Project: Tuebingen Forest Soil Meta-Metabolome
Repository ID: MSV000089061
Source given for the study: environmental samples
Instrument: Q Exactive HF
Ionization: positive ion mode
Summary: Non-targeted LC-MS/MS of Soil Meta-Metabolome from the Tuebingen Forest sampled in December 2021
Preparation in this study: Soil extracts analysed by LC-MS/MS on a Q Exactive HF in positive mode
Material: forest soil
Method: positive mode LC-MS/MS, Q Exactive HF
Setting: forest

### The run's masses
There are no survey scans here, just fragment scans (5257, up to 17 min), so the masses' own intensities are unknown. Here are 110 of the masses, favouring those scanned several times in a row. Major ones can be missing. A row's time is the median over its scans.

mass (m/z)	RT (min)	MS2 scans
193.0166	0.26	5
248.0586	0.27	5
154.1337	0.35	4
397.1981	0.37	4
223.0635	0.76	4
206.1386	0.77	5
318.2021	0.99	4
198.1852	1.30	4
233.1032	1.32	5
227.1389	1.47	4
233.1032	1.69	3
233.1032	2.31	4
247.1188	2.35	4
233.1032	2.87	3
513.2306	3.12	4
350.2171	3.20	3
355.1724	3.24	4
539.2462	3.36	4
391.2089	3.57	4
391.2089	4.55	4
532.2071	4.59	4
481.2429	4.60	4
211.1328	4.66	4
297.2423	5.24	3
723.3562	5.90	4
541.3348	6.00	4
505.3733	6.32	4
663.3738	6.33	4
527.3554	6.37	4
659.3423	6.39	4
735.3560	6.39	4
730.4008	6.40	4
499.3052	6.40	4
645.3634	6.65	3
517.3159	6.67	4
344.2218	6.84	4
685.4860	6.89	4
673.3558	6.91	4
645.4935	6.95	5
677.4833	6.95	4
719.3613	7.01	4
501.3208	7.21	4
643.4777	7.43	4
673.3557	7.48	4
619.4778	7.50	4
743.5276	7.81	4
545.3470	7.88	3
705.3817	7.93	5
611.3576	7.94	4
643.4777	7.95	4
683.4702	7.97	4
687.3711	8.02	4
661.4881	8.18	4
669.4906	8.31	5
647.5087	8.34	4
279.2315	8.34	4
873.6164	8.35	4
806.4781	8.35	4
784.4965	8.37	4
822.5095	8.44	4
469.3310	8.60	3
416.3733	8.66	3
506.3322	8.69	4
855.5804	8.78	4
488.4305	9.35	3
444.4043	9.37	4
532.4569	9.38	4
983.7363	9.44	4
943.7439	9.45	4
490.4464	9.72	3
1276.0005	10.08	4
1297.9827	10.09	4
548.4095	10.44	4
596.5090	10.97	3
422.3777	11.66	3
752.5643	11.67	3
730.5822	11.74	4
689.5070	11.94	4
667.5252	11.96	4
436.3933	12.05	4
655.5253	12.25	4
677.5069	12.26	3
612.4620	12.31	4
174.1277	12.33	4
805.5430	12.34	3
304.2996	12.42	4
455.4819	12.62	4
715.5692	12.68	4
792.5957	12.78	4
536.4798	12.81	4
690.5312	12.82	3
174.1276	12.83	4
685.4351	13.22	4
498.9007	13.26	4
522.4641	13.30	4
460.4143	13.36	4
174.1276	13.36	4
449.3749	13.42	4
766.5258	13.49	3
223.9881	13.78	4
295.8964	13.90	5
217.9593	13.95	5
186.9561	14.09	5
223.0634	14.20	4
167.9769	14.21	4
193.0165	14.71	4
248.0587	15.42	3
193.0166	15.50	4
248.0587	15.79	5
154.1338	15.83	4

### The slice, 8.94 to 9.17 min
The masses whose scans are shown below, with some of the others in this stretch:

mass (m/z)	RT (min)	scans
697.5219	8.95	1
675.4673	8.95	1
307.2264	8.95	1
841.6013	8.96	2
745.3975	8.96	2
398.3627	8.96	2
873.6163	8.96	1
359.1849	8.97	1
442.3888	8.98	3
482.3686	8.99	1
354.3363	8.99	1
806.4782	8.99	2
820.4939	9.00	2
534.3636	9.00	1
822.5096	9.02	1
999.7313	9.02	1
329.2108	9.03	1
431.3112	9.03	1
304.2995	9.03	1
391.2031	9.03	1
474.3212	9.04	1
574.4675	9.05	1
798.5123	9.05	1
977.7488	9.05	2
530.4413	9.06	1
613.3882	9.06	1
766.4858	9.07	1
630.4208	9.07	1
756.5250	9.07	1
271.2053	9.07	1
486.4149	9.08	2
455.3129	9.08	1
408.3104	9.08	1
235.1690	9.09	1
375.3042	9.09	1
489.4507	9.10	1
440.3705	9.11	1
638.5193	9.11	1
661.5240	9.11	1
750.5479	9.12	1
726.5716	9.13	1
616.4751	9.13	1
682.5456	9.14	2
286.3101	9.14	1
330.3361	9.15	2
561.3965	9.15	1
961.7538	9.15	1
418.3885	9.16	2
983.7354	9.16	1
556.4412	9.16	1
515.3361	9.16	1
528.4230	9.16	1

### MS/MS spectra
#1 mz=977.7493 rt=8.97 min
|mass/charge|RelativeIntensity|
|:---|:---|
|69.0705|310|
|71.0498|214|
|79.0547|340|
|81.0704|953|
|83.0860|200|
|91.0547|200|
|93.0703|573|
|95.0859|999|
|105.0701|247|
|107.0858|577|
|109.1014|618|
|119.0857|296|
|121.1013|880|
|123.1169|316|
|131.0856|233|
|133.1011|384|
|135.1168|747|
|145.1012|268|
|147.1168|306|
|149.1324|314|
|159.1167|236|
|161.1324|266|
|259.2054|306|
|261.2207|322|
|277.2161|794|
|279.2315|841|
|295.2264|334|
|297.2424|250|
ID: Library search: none. Formula: undetermined. By mass alone: 109.1014 C8H13+, 107.0858 C8H11+, 95.0859 C7H11+, 93.0703 C7H9+, 81.0704 C6H9+.

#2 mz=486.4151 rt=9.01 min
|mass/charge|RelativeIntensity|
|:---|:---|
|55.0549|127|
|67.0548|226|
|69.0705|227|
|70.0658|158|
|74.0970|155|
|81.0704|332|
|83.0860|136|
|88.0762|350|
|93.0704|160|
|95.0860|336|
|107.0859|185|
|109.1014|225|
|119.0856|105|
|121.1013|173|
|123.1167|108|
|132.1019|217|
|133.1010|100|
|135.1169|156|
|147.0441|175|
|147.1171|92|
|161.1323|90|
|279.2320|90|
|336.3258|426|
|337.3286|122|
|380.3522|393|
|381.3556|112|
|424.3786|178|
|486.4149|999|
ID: Ion C28H56NO5+; neutral C28H55NO5, RDBE 2; structure open.

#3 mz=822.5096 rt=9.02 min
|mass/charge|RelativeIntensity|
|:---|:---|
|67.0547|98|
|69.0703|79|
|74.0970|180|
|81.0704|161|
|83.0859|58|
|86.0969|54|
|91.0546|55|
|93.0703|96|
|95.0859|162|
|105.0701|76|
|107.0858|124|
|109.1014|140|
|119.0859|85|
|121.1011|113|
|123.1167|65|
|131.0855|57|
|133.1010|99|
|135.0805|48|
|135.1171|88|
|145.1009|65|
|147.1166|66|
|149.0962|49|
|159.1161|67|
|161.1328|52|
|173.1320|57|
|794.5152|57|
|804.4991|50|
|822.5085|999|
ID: Ion formula probably C42H69N7NaO8+. This ion alone may not settle the call.

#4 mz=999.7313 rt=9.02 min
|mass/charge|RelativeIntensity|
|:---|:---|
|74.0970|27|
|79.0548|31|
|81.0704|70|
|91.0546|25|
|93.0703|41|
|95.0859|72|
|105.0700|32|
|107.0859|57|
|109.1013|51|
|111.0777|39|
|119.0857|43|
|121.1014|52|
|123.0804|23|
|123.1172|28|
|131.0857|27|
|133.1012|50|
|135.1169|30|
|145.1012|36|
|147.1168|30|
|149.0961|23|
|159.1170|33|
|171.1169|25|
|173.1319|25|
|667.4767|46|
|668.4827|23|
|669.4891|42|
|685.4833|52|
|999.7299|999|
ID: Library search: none. Formula: undetermined. By mass alone: 119.0857 C9H11+, 109.1013 C8H13+, 107.0859 C8H11+, 95.0859 C7H11+, 81.0704 C6H9+.

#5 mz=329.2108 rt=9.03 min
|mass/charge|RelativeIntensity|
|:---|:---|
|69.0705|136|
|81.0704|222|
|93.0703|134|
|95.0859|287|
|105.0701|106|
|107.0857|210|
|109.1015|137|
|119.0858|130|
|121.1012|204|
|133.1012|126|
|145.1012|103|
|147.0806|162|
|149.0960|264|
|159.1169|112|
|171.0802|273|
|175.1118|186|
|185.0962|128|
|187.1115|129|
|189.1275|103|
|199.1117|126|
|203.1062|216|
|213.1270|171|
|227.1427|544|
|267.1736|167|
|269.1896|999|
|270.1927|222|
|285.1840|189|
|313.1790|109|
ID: Composition C21H29O3+; not identified further.

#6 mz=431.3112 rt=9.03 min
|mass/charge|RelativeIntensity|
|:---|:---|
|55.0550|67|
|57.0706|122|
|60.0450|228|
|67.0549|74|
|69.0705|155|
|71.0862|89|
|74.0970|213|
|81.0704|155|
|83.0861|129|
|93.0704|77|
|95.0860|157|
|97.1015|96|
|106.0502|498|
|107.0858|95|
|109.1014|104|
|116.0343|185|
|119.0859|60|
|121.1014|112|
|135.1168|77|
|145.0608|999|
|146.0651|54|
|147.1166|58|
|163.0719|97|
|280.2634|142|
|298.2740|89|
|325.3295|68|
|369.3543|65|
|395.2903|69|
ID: Ion C22H43N2O6+, likely [M+H]+ of C22H42N2O6; structure open. Class: Carboxylic acids and derivatives.
Ranked candidates for C22H42N2O6 [M+H]+: N-3-hydroxy-13-methyl-hexadecanoyl glycyl-serine, CC(C)CCCCCCCCCCCC(O)CC(=O)NCC(=O)NC(CO)C(=O)O (0.10); not listed (0.90)

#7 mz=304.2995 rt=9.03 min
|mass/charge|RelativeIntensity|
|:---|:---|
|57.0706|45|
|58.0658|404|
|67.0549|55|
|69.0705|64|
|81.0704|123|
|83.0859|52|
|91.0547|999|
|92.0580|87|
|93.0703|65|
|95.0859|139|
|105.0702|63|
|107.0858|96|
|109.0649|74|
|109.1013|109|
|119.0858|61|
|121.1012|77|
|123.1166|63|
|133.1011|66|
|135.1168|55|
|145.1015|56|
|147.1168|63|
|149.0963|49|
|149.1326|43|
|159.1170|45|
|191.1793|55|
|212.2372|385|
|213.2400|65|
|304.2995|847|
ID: Likely Benzododecinium, CCCCCCCCCCCC[N+](C)(C)Cc1ccccc1 or a close isomer (C21H38N, [M]+). Class: Benzene and substituted derivatives. A better scan would help confirm this.

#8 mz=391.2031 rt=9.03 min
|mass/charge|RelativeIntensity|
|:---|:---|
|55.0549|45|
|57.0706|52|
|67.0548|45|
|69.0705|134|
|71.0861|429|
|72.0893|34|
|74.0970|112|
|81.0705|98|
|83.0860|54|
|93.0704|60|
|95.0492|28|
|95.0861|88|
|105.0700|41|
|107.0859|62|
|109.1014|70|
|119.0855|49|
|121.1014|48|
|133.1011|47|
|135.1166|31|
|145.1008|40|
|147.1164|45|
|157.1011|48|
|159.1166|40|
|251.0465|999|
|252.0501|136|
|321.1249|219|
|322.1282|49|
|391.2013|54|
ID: Ion C22H32O4P+, likely [M+H]+ of C22H31O4P; structure open. Class: Organic phosphoric acids and derivatives.
Ranked candidates for C22H31O4P [M+H]+: bis[4-(2-methylbutan-2-yl)phenyl] hydrogen phosphate, CCC(C)(C)c1ccc(OP(=O)(O)Oc2ccc(C(C)(C)CC)cc2)cc1 (0.38); Isodecyl diphenyl phosphate, CC(C)CCCCCCCOP(=O)(Oc1ccccc1)Oc1ccccc1 (0.24); bis[2-(2-methylbutan-2-yl)phenyl] hydrogen phosphate, CCC(C)(C)c1ccccc1OP(=O)(O)Oc1ccccc1C(C)(C)CC (0.04); not listed (0.34)

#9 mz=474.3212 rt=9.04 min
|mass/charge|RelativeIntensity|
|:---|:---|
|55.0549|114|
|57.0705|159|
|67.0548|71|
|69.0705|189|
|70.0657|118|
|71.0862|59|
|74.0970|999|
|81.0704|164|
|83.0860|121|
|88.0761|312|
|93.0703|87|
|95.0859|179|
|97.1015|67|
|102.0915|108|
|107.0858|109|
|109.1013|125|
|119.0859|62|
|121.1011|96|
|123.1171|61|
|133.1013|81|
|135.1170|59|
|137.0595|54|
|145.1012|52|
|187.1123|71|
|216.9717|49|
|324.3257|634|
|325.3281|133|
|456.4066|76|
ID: Ion formula probably C28H44NO5+.

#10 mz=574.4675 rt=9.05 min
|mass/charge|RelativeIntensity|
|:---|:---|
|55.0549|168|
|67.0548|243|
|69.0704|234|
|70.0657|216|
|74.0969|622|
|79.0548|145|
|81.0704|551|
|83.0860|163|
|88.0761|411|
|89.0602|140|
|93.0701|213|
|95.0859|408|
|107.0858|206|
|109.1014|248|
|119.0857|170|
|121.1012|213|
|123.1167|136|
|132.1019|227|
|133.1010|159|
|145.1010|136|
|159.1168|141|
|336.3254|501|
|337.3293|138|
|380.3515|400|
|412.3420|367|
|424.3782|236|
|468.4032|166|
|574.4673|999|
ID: C32H64NO7+ fits the precursor's mass; [M+H]+ of C32H63NO7. Structure not assigned.

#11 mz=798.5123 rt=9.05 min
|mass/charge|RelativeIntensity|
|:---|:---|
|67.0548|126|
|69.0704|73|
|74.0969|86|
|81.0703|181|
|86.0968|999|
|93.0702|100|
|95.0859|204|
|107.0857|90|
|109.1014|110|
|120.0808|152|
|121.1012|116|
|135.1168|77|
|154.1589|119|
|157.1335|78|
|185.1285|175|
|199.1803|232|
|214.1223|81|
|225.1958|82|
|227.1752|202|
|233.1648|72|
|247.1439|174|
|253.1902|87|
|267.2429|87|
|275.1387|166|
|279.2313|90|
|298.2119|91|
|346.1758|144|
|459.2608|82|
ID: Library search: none. Formula: undetermined. By mass alone: 154.1589 C10H20N+, 120.0808 C8H10N+, 95.0859 C7H11+, 86.0968 C5H12N+, 81.0703 C6H9+.

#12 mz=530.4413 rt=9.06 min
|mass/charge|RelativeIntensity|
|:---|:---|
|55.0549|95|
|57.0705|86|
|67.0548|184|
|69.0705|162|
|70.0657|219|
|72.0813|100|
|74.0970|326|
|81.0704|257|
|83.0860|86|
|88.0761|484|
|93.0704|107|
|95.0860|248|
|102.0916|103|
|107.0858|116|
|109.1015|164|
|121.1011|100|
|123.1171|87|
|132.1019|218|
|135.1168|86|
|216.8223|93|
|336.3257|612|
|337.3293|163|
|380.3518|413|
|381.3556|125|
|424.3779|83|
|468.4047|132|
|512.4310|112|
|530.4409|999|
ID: Ion formula probably C30H60NO6+. The call may need more than this one scan.

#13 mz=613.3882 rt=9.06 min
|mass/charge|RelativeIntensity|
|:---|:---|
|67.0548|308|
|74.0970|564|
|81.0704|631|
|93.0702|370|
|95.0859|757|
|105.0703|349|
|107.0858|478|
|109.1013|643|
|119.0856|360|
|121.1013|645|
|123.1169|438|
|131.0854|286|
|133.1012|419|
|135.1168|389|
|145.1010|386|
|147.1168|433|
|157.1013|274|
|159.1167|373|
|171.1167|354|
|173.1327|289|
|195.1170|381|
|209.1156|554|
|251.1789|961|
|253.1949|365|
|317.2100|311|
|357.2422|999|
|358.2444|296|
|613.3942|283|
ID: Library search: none. Formula candidates: C32H57N2O7S+, score 0.09. By mass alone: 109.1013 C8H13+, 107.0858 C8H11+, 95.0859 C7H11+, 93.0702 C7H9+, 81.0704 C6H9+.

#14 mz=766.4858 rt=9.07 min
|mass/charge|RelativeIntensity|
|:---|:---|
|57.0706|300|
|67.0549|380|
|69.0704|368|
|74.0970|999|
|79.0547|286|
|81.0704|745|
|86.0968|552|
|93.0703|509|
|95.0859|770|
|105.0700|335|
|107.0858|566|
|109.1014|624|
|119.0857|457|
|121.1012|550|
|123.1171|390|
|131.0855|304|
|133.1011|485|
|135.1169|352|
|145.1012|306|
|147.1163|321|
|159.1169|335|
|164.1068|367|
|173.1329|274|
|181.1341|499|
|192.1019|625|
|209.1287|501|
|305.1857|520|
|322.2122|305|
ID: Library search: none. Formula: undetermined. By mass alone: 109.1014 C8H13+, 107.0858 C8H11+, 95.0859 C7H11+, 81.0704 C6H9+, 74.0970 C4H12N+.

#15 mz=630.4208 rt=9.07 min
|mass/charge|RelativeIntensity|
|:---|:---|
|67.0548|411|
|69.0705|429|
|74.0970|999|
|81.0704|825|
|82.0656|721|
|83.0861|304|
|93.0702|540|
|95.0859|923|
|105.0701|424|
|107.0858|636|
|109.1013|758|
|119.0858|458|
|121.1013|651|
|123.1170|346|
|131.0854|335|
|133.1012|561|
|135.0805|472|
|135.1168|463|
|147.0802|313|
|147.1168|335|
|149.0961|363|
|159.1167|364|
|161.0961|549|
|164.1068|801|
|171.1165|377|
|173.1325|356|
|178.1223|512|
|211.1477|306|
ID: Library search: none. Formula candidates: C33H60NO10+, score 0.71. By mass alone: 164.1068 C10H14NO+, 109.1013 C8H13+, 95.0859 C7H11+, 81.0704 C6H9+, 74.0970 C4H12N+.

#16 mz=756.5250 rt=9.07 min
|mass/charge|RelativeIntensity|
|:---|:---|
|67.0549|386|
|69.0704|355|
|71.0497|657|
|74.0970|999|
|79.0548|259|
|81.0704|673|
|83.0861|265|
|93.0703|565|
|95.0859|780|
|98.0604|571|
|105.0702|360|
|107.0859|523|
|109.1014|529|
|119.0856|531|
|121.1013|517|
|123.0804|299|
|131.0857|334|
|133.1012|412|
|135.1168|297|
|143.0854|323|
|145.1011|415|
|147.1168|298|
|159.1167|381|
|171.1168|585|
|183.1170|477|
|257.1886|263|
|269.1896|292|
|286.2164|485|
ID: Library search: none. Formula: undetermined. By mass alone: 171.1168 C13H15+, 119.0856 C9H11+, 98.0604 C5H8NO+, 95.0859 C7H11+, 93.0703 C7H9+.

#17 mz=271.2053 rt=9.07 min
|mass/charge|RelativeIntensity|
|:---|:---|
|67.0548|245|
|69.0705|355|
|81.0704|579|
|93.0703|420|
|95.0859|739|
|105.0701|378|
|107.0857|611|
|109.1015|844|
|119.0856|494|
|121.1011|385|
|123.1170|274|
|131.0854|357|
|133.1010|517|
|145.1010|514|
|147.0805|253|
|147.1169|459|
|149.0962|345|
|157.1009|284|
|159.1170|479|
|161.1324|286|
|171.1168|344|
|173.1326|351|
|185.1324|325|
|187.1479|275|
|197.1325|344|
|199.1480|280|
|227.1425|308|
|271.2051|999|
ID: Fragments: 109.1015 C8H13+, 107.0857 C8H11+, 95.0859 C7H11+, 81.0704 C6H9+. Composition C19H27O+; not identified further. Possibly formed in the source.

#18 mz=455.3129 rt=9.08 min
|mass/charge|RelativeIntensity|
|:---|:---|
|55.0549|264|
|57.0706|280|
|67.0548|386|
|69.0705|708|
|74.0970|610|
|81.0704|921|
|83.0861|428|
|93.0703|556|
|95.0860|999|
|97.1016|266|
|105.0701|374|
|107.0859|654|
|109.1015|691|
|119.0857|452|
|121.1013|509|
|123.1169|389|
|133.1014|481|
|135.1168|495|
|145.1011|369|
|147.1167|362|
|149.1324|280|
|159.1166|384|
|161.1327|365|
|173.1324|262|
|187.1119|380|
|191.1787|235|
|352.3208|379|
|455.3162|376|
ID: Ion C27H44NaO4+, likely [M+Na]+ of C27H44O4; structure open.

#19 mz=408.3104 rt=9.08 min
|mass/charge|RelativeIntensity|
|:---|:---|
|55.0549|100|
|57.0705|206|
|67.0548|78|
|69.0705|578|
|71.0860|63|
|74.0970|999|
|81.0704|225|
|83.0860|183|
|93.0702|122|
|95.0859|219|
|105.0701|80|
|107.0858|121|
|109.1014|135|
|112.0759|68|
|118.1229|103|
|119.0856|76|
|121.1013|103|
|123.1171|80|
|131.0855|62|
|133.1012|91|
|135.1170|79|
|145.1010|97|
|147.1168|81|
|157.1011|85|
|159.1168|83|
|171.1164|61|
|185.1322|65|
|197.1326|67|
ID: Composition C24H42NO4+; not identified further.

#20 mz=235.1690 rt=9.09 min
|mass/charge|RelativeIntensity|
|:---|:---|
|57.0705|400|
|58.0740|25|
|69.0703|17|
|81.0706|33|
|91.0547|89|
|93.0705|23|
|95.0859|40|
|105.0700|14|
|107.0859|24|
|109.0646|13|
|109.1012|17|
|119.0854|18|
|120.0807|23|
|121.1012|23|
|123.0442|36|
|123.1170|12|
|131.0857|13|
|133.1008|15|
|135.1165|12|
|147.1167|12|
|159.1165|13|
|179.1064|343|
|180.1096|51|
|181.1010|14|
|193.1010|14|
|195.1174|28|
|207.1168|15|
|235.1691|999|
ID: Fragments: 179.1064 C11H15O2+, 95.0859 C7H11+, 91.0547 C7H7+, 57.0705 C4H9+. [M+H]+ of C15H22O2, probably 3,5-Ditert-butyl-4-hydroxybenzaldehyde, CC(C)(C)c1cc(C=O)cc(C(C)(C)C)c1O.
Ranked candidates for C15H22O2 [M+H]+: 3,5-Ditert-butyl-4-hydroxybenzaldehyde, CC(C)(C)c1cc(C=O)cc(C(C)(C)C)c1O (0.81); 3,5-Di-tert-butylsalicylaldehyde, CC(C)(C)c1cc(C=O)c(O)c(C(C)(C)C)c1 (0.06); not listed (0.13)

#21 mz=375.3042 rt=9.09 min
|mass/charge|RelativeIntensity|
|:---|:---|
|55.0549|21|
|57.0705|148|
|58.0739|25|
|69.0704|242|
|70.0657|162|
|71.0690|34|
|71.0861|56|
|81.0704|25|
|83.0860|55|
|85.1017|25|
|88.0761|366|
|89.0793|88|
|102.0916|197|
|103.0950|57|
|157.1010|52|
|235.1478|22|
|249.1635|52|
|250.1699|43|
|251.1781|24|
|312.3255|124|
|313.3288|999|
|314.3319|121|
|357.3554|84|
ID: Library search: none. Formula: undetermined. By mass alone: 157.1010 C12H13+, 102.0916 C5H12NO+, 88.0761 C4H10NO+, 83.0860 C6H11+.

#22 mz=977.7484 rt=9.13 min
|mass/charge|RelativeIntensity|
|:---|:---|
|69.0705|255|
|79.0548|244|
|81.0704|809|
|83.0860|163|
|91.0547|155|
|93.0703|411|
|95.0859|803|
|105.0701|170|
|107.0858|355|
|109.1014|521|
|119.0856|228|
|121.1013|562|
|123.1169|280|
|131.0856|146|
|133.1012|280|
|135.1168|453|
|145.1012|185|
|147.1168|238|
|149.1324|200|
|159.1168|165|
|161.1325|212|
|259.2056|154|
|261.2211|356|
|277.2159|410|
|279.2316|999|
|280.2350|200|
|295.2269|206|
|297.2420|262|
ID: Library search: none. Formula: undetermined. By mass alone: 109.1014 C8H13+, 107.0858 C8H11+, 95.0859 C7H11+, 93.0703 C7H9+, 81.0704 C6H9+.

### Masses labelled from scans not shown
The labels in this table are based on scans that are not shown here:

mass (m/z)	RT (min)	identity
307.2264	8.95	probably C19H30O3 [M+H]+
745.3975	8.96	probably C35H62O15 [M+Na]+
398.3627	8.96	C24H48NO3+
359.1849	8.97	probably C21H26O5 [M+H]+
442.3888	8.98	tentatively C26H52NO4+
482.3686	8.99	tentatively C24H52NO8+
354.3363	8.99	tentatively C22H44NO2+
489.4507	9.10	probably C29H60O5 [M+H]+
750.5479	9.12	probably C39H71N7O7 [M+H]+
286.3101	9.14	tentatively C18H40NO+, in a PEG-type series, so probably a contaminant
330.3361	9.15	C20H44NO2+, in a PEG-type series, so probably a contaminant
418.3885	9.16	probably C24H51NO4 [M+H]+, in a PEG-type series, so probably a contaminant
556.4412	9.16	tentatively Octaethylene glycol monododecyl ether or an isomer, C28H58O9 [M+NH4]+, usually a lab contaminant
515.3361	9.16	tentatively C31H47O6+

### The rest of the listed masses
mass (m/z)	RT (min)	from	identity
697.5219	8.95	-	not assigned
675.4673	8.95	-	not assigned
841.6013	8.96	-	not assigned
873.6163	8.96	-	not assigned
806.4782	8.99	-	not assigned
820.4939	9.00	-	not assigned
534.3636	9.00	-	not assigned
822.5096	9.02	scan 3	tentatively C42H69N7NaO8+
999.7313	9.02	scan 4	not assigned
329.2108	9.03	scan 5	C21H29O3+
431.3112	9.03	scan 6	probably C22H42N2O6 [M+H]+
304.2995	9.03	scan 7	likely Benzododecinium or an isomer, C21H38N [M]+, usually a lab contaminant
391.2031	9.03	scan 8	probably C22H31O4P [M+H]+
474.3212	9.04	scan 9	tentatively C28H44NO5+
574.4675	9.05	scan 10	probably C32H63NO7 [M+H]+
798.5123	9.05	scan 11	not assigned
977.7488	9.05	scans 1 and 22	not assigned
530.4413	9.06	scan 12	tentatively C30H60NO6+
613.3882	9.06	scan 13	not assigned
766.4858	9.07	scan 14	not assigned
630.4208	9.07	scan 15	not assigned
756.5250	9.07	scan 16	not assigned
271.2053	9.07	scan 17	C19H27O+
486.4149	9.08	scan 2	C28H56NO5+
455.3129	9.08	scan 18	probably C27H44O4 [M+Na]+
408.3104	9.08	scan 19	C24H42NO4+
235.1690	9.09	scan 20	likely 3,5-Ditert-butyl-4-hydroxybenzaldehyde, C15H22O2 [M+H]+, usually a lab contaminant
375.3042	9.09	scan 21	not assigned
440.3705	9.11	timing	probably [M+Na]+ of the molecule that gives 418.3885 (C24H51NO4), in a PEG-type series, so probably a contaminant
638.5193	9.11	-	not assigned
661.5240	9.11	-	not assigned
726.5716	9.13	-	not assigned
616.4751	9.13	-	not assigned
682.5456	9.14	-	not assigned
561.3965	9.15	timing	probably [M+Na]+ of the molecule that gives 556.4412 (tentatively Octaethylene glycol monododecyl ether or an isomer), usually a lab contaminant
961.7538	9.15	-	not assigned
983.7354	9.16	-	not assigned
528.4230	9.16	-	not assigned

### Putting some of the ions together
- At 9.16 min, 2 masses probably come from one molecule, C24H51NO4, in a PEG-type series, so probably a contaminant: 418.3885 [M+H]+ and 440.3705 [M+Na]+.
- At 9.16 min, 2 masses probably come from one molecule, tentatively Octaethylene glycol monododecyl ether or an isomer (C28H58O9), usually a lab contaminant: 556.4412 [M+NH4]+ and 561.3965 [M+Na]+.